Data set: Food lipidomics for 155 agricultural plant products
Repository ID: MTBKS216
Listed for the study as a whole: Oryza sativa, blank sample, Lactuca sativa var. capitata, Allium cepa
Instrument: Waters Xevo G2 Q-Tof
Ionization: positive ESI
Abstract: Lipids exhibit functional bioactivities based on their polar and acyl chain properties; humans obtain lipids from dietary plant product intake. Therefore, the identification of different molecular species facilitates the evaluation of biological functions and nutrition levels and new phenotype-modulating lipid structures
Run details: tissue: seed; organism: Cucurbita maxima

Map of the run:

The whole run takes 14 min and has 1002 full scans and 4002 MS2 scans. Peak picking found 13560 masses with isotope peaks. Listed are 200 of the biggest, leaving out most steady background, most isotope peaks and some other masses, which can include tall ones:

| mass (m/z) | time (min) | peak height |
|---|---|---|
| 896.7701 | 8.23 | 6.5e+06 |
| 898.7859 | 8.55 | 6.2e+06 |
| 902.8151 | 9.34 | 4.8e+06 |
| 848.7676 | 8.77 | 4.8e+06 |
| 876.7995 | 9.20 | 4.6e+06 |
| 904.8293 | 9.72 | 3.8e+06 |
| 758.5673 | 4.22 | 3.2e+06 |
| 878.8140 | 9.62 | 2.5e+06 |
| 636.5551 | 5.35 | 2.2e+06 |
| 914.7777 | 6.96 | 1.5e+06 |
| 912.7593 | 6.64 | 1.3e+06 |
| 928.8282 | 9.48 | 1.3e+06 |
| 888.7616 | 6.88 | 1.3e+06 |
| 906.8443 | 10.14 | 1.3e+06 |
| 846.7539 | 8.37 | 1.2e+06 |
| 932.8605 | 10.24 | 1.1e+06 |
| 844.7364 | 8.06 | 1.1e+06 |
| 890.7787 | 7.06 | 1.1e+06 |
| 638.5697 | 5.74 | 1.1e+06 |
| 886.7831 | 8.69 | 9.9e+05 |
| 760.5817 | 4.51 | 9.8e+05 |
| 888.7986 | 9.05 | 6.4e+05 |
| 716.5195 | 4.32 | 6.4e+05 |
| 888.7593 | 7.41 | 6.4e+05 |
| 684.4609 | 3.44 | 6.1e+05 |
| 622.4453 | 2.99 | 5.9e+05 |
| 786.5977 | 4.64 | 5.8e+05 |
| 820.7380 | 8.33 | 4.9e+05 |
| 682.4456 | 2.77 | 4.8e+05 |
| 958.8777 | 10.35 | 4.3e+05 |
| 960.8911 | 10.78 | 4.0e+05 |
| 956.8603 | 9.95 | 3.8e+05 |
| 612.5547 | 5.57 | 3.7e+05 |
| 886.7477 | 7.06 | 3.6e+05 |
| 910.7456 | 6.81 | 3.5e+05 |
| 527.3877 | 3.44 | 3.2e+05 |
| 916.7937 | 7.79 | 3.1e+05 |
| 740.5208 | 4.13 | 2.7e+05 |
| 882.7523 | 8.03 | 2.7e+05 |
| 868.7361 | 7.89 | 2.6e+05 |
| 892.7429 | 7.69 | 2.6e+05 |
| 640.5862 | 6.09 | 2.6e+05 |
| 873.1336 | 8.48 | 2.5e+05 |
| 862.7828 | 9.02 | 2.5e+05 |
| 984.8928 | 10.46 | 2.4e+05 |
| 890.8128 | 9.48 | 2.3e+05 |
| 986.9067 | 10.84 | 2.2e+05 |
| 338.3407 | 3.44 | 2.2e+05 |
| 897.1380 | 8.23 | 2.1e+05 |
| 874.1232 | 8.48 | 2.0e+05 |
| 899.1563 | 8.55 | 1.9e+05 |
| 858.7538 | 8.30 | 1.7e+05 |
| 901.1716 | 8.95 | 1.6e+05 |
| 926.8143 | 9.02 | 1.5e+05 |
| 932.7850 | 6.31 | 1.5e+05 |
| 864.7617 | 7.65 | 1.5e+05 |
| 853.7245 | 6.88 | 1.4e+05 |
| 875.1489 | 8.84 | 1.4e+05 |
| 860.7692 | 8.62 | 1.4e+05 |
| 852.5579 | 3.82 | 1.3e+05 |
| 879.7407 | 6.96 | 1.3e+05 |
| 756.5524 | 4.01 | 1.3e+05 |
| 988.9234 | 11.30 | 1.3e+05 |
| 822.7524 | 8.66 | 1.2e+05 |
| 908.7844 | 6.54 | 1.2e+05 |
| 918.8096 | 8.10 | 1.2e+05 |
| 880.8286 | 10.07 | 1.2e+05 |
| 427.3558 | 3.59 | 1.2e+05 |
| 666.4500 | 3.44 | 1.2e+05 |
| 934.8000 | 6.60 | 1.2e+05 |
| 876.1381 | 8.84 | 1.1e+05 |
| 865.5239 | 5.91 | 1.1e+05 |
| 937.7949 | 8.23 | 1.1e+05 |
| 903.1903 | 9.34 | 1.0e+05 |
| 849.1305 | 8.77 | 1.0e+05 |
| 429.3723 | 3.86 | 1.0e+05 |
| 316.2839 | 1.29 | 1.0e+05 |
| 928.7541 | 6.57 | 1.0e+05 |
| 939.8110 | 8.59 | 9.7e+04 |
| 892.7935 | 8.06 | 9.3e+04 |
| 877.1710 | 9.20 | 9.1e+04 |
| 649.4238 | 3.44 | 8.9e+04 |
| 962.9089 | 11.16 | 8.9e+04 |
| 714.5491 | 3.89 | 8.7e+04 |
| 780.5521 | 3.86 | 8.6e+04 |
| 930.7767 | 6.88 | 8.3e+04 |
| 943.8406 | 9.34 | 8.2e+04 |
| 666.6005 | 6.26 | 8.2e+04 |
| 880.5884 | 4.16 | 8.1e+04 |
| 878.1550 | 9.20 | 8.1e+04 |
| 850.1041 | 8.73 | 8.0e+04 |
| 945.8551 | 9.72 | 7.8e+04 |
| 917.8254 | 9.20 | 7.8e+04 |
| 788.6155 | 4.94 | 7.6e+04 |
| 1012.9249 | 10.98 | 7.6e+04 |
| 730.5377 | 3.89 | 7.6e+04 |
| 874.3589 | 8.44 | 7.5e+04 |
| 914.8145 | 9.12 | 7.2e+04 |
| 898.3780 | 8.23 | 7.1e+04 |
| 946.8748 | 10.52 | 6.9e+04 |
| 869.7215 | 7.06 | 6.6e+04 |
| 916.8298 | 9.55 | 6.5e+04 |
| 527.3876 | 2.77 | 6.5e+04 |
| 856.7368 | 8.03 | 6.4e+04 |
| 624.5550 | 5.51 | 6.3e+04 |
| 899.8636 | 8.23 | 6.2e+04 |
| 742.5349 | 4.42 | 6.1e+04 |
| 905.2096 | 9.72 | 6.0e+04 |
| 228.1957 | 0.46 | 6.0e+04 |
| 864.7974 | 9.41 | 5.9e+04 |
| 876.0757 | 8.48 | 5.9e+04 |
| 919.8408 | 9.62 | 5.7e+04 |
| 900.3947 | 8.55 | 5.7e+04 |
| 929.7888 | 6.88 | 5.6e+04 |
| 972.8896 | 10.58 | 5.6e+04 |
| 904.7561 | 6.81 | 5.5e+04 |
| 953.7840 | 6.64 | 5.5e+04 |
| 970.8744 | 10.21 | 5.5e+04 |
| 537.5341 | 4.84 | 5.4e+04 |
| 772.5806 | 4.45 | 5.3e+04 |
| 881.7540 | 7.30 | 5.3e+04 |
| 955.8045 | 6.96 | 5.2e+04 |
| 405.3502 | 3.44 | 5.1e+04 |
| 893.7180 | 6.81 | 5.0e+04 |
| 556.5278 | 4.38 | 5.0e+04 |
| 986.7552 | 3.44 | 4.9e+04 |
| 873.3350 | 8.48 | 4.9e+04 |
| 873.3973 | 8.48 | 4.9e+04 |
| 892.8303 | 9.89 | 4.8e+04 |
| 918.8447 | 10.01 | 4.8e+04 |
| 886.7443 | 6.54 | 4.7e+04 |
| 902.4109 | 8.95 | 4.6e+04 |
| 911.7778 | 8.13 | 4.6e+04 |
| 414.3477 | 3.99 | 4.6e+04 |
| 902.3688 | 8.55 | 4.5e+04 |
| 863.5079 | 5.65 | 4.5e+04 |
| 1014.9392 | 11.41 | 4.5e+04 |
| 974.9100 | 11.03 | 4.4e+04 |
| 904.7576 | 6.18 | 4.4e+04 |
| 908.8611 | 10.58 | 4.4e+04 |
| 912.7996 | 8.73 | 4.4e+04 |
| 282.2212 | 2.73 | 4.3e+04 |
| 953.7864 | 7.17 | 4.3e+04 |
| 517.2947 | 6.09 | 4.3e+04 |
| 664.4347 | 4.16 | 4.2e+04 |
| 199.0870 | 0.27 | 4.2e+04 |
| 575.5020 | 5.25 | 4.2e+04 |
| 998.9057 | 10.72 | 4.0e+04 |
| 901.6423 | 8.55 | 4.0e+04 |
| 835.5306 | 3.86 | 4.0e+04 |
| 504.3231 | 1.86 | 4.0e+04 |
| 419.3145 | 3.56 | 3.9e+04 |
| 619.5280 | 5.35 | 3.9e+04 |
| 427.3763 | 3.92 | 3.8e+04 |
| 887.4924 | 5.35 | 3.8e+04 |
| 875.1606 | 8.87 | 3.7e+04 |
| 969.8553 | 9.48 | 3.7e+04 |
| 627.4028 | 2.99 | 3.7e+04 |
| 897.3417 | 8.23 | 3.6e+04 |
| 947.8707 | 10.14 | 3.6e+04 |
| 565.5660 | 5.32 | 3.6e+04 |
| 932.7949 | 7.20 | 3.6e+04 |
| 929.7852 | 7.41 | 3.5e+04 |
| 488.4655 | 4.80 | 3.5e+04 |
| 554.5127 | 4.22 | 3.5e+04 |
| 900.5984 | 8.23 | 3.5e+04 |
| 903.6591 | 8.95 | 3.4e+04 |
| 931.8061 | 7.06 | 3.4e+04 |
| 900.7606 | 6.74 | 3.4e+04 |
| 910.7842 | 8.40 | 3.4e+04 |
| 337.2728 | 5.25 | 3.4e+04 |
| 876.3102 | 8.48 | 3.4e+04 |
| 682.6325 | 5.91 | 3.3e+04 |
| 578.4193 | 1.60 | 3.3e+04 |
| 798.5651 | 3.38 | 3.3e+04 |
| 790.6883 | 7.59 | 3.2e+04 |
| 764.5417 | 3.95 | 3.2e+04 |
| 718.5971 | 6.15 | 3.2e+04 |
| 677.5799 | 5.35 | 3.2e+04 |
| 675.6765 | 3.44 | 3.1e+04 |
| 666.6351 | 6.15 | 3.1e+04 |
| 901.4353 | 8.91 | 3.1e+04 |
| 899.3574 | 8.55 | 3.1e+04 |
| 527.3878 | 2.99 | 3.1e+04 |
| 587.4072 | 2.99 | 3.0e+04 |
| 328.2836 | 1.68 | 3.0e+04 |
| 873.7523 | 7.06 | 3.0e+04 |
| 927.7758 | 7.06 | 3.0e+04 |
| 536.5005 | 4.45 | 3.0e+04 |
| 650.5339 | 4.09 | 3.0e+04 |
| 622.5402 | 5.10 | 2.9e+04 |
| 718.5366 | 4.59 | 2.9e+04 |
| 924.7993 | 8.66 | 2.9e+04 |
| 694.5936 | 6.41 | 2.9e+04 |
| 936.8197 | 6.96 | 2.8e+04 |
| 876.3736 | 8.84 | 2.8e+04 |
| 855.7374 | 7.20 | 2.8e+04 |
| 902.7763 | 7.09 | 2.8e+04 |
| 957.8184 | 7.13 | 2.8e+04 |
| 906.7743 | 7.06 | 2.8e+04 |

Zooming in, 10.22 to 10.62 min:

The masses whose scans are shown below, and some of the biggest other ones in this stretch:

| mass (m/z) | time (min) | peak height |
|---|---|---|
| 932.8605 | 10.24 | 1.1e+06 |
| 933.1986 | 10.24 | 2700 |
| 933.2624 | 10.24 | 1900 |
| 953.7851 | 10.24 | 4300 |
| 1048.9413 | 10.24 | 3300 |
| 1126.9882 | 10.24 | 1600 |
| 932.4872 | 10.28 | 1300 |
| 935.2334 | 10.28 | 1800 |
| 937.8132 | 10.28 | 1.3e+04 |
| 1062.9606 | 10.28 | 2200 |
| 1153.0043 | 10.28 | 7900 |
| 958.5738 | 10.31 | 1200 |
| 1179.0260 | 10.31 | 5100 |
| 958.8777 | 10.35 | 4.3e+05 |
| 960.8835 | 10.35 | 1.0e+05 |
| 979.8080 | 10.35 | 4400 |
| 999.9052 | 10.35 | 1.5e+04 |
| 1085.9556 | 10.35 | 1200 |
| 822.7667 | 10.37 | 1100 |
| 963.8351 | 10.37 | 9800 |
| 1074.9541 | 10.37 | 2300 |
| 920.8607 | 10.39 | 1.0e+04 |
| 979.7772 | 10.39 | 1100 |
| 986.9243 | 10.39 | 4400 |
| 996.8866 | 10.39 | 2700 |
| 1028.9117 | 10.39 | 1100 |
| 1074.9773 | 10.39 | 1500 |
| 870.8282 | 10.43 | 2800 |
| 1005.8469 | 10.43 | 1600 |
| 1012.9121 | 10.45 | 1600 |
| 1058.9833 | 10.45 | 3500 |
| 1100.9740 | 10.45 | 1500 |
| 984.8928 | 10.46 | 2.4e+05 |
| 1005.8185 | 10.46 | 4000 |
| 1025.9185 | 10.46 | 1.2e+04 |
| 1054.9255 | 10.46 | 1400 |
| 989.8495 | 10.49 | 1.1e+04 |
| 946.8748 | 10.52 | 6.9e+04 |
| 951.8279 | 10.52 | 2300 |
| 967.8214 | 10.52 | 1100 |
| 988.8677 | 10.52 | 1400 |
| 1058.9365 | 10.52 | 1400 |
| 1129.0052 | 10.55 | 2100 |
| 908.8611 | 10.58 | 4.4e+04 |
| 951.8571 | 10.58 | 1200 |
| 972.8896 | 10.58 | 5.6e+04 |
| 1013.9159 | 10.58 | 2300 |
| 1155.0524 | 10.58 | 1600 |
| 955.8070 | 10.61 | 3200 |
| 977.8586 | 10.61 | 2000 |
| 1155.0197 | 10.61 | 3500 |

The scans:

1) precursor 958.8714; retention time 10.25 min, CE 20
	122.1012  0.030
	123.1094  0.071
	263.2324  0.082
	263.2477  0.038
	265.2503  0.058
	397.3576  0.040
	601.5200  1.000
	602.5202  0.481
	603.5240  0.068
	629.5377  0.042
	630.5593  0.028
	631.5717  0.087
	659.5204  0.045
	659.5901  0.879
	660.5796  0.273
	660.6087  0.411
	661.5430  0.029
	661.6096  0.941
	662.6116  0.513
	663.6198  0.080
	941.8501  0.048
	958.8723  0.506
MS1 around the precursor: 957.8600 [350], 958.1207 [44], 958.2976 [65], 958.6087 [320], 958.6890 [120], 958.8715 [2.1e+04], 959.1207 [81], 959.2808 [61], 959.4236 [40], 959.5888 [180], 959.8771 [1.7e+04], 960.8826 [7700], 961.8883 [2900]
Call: The ion is C61H116NO6+. Class: Glycerolipids.
Annotated peaks: 601.5200 C39H69O4+; 660.6087 C39H82NO6+; 661.6096 C43H81O4+; 662.6116 C42H80NO4+; 941.8501 C61H113O6+ loss of NH3; 958.8723 precursor

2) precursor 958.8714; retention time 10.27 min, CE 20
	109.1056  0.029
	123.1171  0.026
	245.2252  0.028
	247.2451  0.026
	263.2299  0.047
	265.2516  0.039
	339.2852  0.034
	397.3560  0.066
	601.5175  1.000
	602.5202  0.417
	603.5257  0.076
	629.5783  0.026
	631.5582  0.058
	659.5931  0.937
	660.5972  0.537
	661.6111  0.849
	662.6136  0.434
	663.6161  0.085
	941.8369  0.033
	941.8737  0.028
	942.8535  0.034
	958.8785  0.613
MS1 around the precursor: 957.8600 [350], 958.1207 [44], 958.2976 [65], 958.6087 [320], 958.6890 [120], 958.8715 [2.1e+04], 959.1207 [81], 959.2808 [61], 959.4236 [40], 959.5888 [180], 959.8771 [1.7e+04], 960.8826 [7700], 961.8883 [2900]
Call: The ion is C61H116NO6+. Class: Glycerolipids.
Annotated peaks: 601.5175 C39H69O4+; 659.5931 C43H79O4+; 660.5972 C42H78NO4+; 661.6111 C43H81O4+; 958.8785 precursor

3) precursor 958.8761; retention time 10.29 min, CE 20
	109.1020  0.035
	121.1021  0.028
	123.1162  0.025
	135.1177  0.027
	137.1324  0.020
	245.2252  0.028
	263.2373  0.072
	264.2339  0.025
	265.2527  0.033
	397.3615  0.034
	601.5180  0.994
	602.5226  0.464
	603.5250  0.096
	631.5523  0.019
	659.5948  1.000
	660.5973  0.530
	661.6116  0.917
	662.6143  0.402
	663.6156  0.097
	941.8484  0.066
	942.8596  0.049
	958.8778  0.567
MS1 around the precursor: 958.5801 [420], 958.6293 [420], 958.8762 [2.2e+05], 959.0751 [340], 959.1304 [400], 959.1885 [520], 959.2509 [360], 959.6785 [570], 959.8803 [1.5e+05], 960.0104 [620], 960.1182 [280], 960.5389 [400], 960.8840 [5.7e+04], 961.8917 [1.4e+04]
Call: The ion is C61H116NO6+. Class: Glycerolipids.
Annotated peaks: 263.2373 C18H31O+; 601.5180 C39H69O4+; 659.5948 C43H79O4+; 660.5973 C42H78NO4+; 661.6116 C43H81O4+; 941.8484 C61H113O6+ loss of NH3; 958.8778 precursor

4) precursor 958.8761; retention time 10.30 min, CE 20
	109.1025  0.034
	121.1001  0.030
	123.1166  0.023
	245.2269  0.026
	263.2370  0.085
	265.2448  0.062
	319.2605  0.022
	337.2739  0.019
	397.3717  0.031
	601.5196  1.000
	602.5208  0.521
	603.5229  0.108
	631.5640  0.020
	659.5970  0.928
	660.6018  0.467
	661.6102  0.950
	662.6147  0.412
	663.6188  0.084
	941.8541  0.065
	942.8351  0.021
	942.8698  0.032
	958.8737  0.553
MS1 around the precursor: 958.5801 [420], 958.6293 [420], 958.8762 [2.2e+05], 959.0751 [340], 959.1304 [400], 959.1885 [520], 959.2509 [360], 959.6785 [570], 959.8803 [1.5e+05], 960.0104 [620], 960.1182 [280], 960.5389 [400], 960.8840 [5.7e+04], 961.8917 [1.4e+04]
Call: Level 3: TG 58:3 | C61H112O6 | [M+NH4]+.
Annotated peaks: 263.2370 C18H31O+; 601.5196 C39H69O4+; 659.5970 C43H79O4+; 660.6018 C43H80O4+•; 661.6102 C43H81O4+; 941.8541 C61H113O6+ loss of NH3; 958.8737 precursor

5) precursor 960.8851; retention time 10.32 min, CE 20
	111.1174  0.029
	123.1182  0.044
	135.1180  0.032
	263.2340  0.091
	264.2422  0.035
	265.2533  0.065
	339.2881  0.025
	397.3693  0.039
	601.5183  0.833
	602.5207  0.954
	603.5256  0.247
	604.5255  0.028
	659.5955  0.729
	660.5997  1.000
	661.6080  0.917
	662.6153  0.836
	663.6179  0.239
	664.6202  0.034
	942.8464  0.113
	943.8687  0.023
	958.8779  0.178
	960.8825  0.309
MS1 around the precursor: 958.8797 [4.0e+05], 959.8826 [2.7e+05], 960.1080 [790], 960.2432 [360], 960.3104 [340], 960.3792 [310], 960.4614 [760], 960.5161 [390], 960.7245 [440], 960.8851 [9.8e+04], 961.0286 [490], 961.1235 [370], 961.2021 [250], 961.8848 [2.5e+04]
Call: The ion is C61H116NO6+. What was isolated is the M+2 isotope of that ion.

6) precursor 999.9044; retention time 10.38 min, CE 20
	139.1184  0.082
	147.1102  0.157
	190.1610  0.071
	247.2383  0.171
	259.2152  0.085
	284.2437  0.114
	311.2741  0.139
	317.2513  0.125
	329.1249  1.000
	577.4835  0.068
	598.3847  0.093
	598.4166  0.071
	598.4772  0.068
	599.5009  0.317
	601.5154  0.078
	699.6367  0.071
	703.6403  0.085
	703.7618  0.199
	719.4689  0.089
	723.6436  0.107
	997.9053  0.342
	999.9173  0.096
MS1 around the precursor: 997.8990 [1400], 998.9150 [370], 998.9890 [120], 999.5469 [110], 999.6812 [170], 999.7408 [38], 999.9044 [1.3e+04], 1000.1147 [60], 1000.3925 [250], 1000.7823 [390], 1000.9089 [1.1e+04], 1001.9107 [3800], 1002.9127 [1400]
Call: The ion is C63H119N2O6+. This ion alone may not settle the call.

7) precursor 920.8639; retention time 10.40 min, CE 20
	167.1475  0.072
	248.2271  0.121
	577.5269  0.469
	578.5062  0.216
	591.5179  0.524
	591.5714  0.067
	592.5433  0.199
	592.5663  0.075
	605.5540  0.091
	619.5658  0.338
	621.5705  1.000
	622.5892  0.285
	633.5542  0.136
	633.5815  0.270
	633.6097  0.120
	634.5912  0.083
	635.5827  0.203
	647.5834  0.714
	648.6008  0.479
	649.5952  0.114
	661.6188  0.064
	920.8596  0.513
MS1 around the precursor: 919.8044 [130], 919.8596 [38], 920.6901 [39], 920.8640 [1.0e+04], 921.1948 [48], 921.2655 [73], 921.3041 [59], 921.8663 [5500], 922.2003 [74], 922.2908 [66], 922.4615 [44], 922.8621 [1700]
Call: Best ion formula, uncertain: C58H114NO6+.
Annotated peaks: 591.5179 C37H69NO4+•; 591.5714 C39H75O3+; 592.5663 C38H74NO3+; 605.5540 C39H73O4+; 619.5658 C40H75O4+; 633.5815 C41H77O4+; 647.5834 C41H77NO4+•; 920.8596 precursor

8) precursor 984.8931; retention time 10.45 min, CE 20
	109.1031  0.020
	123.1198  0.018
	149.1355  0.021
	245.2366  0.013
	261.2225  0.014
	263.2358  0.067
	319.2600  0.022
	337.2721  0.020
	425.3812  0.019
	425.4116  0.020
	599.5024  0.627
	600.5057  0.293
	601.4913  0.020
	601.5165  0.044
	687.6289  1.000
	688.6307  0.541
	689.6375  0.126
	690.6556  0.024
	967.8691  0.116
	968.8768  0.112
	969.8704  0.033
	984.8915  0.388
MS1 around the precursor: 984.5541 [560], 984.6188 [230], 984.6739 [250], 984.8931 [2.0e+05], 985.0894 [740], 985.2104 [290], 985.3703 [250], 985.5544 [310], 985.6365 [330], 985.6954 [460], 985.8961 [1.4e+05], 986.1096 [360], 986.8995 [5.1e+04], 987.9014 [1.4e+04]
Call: triacylglycerol; TG 60:4; C63H114O6; [M+NH4]+.
Annotated peaks: 263.2358 C18H31O+; 599.5024 C39H67O4+; 601.5165 C39H69O4+; 687.6289 C45H83O4+; 967.8691 C63H115O6+ loss of NH3; 968.8768 C63H116O6+•; 984.8915 precursor

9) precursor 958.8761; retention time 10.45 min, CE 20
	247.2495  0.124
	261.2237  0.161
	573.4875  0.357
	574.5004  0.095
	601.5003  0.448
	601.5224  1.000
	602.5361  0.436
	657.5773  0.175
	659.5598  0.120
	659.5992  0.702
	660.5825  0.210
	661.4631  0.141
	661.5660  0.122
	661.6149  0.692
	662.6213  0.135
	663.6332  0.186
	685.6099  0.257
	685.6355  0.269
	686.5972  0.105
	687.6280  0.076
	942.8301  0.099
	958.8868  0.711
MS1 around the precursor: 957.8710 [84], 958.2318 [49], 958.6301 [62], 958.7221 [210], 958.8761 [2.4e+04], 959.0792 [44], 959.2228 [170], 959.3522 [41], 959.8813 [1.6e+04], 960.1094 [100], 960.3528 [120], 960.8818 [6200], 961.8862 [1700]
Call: The ion is C61H116NO6+. Class: Glycerolipids.
Annotated peaks: 573.4875 C37H65O4+; 574.5004 C33H68NO6+; 601.5224 C39H69O4+; 602.5361 C35H72NO6+; 657.5773 C43H77O4+; 659.5598 C42H75O5+; 659.5992 C43H79O4+; 661.5660 C41H75NO5+•; 661.6149 C43H81O4+; 663.6332 C43H83O4+; 685.6099 C45H81O4+; 685.6355 C42H85O6+; 687.6280 C45H83O4+; 958.8868 precursor

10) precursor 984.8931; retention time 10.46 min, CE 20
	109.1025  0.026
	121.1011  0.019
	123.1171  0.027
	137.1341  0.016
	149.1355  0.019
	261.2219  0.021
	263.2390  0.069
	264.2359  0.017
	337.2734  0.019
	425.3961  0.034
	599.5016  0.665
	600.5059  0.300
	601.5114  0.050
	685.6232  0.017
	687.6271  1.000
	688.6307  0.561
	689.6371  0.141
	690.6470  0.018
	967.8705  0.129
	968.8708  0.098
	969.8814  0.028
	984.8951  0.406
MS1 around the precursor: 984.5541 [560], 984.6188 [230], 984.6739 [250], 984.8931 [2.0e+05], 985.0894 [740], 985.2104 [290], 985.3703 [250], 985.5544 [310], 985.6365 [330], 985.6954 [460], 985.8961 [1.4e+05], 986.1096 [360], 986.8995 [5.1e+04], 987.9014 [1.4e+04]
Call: Lipid: TG 60:4 (C63H114O6, [M+NH4]+).
Annotated peaks: 263.2390 C18H31O+; 599.5016 C39H67O4+; 687.6271 C45H83O4+; 967.8705 C63H115O6+ loss of NH3; 968.8708 C62H114NO6+ loss of CH4; 984.8951 precursor

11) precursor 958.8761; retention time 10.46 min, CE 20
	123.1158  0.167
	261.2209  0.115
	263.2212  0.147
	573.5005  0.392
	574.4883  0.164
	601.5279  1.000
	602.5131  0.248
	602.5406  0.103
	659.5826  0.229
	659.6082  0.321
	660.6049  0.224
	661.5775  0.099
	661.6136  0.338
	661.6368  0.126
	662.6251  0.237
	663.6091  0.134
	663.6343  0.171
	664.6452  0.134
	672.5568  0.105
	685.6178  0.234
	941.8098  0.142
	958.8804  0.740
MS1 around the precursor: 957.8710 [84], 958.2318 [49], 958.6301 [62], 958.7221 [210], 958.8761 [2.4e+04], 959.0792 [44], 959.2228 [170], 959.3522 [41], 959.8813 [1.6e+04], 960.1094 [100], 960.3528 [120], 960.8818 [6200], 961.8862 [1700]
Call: The ion is C61H116NO6+. Class: Glycerolipids.
Annotated peaks: 123.1158 C9H15+; 261.2209 C18H29O+; 263.2212 C14H31O4+; 602.5131 C38H68NO4+; 659.5826 C42H77NO4+•; 660.6049 C43H80O4+•; 661.5775 C42H77O5+; 661.6136 C43H81O4+; 685.6178 C45H81O4+; 958.8804 precursor

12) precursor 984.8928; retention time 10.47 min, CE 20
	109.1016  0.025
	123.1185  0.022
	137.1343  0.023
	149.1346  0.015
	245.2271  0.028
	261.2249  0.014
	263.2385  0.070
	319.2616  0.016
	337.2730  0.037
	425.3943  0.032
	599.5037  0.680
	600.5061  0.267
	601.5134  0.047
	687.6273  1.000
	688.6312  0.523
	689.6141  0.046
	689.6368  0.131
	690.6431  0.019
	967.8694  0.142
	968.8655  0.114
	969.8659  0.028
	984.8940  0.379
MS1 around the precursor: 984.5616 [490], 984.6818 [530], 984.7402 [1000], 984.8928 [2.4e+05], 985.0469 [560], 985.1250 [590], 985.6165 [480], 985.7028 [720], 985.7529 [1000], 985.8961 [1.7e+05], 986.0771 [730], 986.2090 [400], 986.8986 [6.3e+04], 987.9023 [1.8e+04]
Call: triacylglycerol; TG 60:4; C63H114O6; [M+NH4]+.
Annotated peaks: 263.2385 C18H31O+; 599.5037 C39H67O4+; 687.6273 C45H83O4+; 688.6312 C45H84O4+•; 967.8694 C63H115O6+ loss of NH3; 968.8655 C62H114NO6+ loss of CH4; 984.8940 precursor

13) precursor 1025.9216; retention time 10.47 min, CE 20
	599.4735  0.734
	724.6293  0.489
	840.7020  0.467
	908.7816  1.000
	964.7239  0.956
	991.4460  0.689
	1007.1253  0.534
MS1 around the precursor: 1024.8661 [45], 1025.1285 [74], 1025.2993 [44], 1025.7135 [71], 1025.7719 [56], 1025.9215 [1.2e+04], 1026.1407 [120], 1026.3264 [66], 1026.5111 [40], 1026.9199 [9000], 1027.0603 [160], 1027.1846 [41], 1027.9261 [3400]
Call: The ion is C65H121N2O6+. This ion alone may not settle the call.

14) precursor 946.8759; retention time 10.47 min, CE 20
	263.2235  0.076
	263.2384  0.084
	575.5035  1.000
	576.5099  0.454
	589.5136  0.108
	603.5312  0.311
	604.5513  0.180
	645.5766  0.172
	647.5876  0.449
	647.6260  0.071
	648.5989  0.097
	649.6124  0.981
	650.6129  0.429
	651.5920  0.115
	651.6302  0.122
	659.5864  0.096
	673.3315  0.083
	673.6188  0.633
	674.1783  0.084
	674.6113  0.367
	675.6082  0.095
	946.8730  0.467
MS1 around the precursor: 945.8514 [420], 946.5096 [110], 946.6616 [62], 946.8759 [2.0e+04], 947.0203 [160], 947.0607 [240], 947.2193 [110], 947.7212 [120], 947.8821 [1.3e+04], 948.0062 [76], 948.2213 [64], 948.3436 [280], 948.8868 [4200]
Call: The ion is C60H116NO6+. Class: Glycerolipids.
Annotated peaks: 263.2235 C14H31O4+; 263.2384 C18H31O+; 575.5035 C37H67O4+; 576.5099 C37H68O4+•; 603.5312 C39H71O4+; 604.5513 C35H74NO6+; 647.5876 C41H77NO4+•; 649.6124 C42H81O4+; 651.5920 C41H79O5+; 651.6302 C42H83O4+; 674.6113 C43H80NO4+; 946.8730 precursor

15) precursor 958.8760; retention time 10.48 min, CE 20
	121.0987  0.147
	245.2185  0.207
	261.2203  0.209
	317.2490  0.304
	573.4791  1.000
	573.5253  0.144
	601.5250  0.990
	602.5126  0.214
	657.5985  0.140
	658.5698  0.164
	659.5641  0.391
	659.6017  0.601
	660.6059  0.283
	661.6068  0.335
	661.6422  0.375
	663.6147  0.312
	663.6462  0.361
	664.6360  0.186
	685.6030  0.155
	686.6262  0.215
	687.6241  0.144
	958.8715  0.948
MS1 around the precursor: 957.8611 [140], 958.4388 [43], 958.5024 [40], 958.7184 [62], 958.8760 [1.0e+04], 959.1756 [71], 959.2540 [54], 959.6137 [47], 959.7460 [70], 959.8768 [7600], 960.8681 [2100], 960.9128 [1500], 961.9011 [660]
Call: The ion is C61H116NO6+. Class: Glycerolipids.
Annotated peaks: 261.2203 C18H29O+; 317.2490 C21H33O2+; 573.4791 C36H63NO4+•; 573.5253 C38H69O3+; 602.5126 C38H68NO4+; 657.5985 C40H81O6+; 659.5641 C42H75O5+; 659.6017 C43H79O4+; 685.6030 C44H79NO4+•; 686.6262 C41H84NO6+; 687.6241 C45H83O4+; 958.8715 precursor

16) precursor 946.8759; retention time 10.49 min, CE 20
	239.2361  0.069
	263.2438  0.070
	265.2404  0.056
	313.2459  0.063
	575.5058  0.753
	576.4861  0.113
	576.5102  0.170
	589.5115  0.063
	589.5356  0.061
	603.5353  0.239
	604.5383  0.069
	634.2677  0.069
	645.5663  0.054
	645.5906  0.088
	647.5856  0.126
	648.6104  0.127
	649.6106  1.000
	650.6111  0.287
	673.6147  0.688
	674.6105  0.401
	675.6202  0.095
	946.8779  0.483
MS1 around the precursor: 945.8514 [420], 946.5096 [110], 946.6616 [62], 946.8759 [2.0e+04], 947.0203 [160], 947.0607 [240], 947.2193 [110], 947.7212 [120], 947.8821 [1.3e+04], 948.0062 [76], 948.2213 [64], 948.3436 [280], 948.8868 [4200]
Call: The ion is C60H116NO6+. Class: Glycerolipids.
Annotated peaks: 239.2361 C16H31O+; 575.5058 C37H67O4+; 603.5353 C39H71O4+; 647.5856 C41H77NO4+•; 649.6106 C42H81O4+; 673.6147 C44H81O4+; 674.6105 C43H80NO4+; 946.8779 precursor

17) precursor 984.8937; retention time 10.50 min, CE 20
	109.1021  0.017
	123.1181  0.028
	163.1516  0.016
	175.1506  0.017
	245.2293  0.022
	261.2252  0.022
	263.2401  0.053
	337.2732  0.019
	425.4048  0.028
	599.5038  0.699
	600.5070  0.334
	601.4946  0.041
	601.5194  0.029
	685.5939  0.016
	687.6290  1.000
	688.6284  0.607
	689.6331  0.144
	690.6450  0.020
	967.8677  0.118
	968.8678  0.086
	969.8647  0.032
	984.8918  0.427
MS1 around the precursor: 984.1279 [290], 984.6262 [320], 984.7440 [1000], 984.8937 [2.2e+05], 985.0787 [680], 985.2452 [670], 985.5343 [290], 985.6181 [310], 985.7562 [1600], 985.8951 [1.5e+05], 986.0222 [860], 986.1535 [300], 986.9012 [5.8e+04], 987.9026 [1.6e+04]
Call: The ion is C63H118NO6+. Class: Glycerolipids.
Annotated peaks: 599.5038 C39H67O4+; 687.6290 C45H83O4+; 688.6284 C44H82NO4+; 967.8677 C63H115O6+ loss of NH3; 968.8678 C62H114NO6+ loss of CH4; 984.8918 precursor

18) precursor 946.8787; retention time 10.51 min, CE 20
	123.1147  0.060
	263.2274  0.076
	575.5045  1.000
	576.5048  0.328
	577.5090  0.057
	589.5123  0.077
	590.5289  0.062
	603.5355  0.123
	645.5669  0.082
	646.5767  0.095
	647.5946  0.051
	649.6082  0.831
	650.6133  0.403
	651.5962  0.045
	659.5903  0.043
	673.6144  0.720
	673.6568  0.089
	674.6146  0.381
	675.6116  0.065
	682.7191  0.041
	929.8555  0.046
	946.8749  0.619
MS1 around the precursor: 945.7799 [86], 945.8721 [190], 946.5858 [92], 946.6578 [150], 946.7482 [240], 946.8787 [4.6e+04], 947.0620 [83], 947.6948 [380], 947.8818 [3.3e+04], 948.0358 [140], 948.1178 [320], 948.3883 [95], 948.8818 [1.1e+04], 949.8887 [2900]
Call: triacylglycerol; TG 57:2; C60H112O6; [M+NH4]+. Only the total of carbons and double bonds is known.
Annotated peaks: 575.5045 C37H67O4+; 603.5355 C39H71O4+; 646.5767 C41H76NO4+; 647.5946 C42H79O4+; 649.6082 C42H81O4+; 651.5962 C41H79O5+; 673.6144 C44H81O4+; 682.7191 C48H92N+; 929.8555 C60H113O6+ loss of NH3; 946.8749 precursor

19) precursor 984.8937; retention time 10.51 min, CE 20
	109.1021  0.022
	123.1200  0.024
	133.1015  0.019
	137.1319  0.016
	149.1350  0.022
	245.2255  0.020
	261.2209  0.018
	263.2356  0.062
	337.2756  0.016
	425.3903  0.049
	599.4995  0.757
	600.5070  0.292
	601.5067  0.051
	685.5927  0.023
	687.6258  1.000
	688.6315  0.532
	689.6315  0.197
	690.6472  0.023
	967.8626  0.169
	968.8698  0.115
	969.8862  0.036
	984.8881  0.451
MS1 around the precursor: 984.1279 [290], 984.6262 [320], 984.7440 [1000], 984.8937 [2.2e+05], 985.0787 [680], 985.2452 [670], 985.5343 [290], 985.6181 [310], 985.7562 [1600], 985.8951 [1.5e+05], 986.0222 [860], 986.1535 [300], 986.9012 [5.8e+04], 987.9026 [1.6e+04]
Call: Level 3: TG 60:4 | C63H114O6 | [M+NH4]+.
Annotated peaks: 263.2356 C18H31O+; 599.4995 C39H67O4+; 600.5070 C39H68O4+•; 687.6258 C45H83O4+; 688.6315 C45H84O4+•; 967.8626 C63H115O6+ loss of NH3; 968.8698 C62H114NO6+ loss of CH4; 984.8881 precursor

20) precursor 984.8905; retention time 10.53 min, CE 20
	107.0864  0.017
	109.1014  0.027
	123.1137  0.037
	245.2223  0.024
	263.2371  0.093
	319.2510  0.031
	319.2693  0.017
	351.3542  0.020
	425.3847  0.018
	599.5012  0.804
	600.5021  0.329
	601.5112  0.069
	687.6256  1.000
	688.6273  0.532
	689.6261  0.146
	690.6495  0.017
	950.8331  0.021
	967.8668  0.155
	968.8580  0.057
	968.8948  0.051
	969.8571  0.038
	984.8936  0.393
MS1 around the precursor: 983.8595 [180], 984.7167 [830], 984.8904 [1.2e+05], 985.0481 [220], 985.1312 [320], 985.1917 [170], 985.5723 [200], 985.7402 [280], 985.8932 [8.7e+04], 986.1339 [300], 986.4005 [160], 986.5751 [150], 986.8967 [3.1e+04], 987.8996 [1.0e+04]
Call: The ion is C63H118NO6+. Class: Glycerolipids.
Annotated peaks: 263.2371 C18H31O+; 599.5012 C39H67O4+; 687.6256 C45H83O4+; 688.6273 C44H82NO4+; 967.8668 C63H115O6+ loss of NH3; 968.8580 C62H114NO6+ loss of CH4; 984.8936 precursor

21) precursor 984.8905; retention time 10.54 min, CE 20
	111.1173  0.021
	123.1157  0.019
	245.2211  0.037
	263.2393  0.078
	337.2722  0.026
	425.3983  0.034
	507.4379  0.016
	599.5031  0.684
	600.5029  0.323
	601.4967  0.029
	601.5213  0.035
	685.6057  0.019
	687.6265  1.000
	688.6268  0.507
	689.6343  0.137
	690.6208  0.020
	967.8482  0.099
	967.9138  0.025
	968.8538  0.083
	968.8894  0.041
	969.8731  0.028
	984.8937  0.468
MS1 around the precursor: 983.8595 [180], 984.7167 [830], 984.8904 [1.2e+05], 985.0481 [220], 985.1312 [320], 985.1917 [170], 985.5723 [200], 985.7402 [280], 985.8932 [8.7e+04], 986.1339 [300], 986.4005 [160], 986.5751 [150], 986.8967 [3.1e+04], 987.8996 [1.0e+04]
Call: The ion is C63H118NO6+. Class: Glycerolipids.
Annotated peaks: 599.5031 C39H67O4+; 600.5029 C38H66NO4+; 687.6265 C45H83O4+; 688.6268 C44H82NO4+; 689.6343 C44H83NO4+•; 984.8937 precursor

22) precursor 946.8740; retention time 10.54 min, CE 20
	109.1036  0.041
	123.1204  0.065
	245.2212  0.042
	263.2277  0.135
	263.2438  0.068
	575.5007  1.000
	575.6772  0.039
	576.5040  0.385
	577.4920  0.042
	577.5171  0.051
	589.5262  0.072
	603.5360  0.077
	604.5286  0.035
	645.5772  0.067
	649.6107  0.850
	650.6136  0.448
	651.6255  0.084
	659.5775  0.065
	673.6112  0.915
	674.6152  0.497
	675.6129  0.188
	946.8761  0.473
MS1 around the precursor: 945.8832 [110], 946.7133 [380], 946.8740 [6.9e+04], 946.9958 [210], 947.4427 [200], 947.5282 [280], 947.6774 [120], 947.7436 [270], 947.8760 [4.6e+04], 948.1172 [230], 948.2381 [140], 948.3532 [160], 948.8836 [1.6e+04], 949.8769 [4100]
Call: Lipid: TG 57:2 (C60H112O6, [M+NH4]+).
Annotated peaks: 575.5007 C37H67O4+; 577.5171 C37H69O4+; 603.5360 C39H71O4+; 645.5772 C42H77O4+; 649.6107 C42H81O4+; 651.6255 C42H83O4+; 673.6112 C44H81O4+; 675.6129 C43H81NO4+•; 946.8761 precursor

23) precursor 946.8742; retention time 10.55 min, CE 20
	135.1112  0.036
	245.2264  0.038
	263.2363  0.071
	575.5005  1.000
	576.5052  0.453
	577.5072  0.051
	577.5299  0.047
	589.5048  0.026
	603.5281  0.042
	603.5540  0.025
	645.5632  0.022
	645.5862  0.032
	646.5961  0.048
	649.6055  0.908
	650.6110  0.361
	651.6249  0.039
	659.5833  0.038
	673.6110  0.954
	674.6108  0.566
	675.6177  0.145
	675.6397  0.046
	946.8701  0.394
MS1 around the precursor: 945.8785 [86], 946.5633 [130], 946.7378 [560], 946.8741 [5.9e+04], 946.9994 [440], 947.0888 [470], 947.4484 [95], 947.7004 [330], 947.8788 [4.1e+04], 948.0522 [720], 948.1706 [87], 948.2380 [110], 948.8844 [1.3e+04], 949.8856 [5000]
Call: The ion is C60H116NO6+. Class: Glycerolipids.
Annotated peaks: 263.2363 C18H31O+; 575.5005 C37H67O4+; 646.5961 C38H80NO6+; 673.6110 C44H81O4+; 674.6108 C43H80NO4+; 946.8701 precursor

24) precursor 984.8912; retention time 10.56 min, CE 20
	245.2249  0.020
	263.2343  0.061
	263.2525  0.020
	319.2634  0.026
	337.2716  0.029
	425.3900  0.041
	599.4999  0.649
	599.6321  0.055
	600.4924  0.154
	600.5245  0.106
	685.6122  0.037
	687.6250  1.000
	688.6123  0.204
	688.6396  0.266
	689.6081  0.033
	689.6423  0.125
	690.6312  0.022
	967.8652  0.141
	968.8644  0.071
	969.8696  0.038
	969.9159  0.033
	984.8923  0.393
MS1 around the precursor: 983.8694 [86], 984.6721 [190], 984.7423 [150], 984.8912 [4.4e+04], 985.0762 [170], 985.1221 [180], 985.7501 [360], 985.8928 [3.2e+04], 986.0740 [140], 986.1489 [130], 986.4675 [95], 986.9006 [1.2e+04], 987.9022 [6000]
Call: Lipid: TG 60:4 (C63H114O6, [M+NH4]+).
Annotated peaks: 599.4999 C39H67O4+; 600.5245 C35H70NO6+; 687.6250 C45H83O4+; 688.6396 C45H84O4+•; 967.8652 C63H115O6+ loss of NH3; 968.8644 C62H114NO6+ loss of CH4; 984.8923 precursor

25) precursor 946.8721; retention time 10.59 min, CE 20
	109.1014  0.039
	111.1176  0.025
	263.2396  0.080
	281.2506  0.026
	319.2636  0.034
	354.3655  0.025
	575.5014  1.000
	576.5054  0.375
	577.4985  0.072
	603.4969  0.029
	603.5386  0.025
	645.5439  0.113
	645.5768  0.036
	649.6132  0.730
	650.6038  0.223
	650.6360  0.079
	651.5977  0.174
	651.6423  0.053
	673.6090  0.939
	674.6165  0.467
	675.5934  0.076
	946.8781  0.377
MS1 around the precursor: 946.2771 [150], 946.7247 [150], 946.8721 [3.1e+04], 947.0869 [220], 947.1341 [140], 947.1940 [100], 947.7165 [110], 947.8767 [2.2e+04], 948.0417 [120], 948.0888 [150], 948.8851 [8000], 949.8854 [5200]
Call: The ion is C60H116NO6+. Class: Glycerolipids.
Annotated peaks: 575.5014 C37H67O4+; 649.6132 C42H81O4+; 650.6038 C41H80NO4+; 673.6090 C44H81O4+; 674.6165 C44H82O4+•; 675.5934 C43H79O5+; 946.8781 precursor

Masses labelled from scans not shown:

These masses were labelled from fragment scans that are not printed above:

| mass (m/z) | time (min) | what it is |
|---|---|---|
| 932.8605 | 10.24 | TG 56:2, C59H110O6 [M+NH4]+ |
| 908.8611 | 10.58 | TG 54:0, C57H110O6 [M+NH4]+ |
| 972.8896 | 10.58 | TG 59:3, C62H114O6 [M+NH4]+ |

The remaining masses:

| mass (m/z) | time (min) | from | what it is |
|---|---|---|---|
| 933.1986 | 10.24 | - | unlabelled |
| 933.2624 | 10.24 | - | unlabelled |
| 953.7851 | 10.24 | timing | probably [M+K]+ of the molecule that gives 932.8605 (TG 56:2) |
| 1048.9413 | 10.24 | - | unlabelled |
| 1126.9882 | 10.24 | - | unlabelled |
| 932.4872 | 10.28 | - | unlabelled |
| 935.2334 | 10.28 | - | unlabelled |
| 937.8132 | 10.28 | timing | probably [M+Na]+ of the molecule that gives 932.8605 (TG 56:2) |
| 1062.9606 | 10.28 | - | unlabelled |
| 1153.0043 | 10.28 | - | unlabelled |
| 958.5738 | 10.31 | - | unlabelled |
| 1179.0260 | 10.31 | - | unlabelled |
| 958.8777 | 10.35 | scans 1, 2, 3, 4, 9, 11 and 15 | TG 58:3, C61H112O6 [M+NH4]+ |
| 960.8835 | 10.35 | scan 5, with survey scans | probably an isotope peak of 958.8777 |
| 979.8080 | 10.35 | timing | probably [M+K]+ of the molecule that gives 958.8777 (TG 58:3) |
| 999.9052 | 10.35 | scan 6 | probably C63H119N2O6+ |
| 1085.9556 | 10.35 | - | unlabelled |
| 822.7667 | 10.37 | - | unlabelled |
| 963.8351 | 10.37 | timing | probably [M+Na]+ of the molecule that gives 958.8777 (TG 58:3) |
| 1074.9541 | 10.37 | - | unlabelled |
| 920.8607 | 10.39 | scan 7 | tentatively C58H114NO6+ |
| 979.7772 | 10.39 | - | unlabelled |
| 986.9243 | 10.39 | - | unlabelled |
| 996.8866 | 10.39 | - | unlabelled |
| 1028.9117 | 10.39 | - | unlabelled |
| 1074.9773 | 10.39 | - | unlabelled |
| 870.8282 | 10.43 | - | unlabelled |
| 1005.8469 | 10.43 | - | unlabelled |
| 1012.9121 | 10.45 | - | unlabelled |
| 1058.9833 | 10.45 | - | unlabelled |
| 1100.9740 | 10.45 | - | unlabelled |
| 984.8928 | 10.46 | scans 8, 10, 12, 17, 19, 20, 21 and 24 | TG 60:4, C63H114O6 [M+NH4]+ |
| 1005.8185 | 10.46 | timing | probably [M+K]+ of the molecule that gives 984.8928 (TG 60:4) |
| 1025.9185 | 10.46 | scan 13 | probably C65H121N2O6+ |
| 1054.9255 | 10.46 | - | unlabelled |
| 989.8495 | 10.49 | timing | probably [M+Na]+ of the molecule that gives 984.8928 (TG 60:4) |
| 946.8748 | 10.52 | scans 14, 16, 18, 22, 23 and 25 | TG 57:2, C60H112O6 [M+NH4]+ |
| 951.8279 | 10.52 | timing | probably [M+Na]+ of the molecule that gives 946.8748 (TG 57:2) |
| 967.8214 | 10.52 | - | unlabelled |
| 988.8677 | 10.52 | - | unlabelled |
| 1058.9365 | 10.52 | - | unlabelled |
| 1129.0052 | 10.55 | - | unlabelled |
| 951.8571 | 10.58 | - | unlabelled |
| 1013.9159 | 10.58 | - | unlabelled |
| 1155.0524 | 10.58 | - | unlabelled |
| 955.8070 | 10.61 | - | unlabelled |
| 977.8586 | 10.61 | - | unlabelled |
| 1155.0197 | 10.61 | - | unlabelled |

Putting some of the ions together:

- At 10.24 min, 3 masses probably come from one molecule, TG 56:2 (C59H110O6): 932.8605 [M+NH4]+, 937.8132 [M+Na]+ and 953.7851 [M+K]+.
- At 10.35 min, 3 masses probably come from one molecule, TG 58:3 (C61H112O6): 958.8777 [M+NH4]+, 963.8351 [M+Na]+ and 979.8080 [M+K]+.
- At 10.46 min, 3 masses probably come from one molecule, TG 60:4 (C63H114O6): 984.8928 [M+NH4]+, 989.8495 [M+Na]+ and 1005.8185 [M+K]+.
- At 10.52 min, 2 masses probably come from one molecule, TG 57:2 (C60H112O6): 946.8748 [M+NH4]+ and 951.8279 [M+Na]+.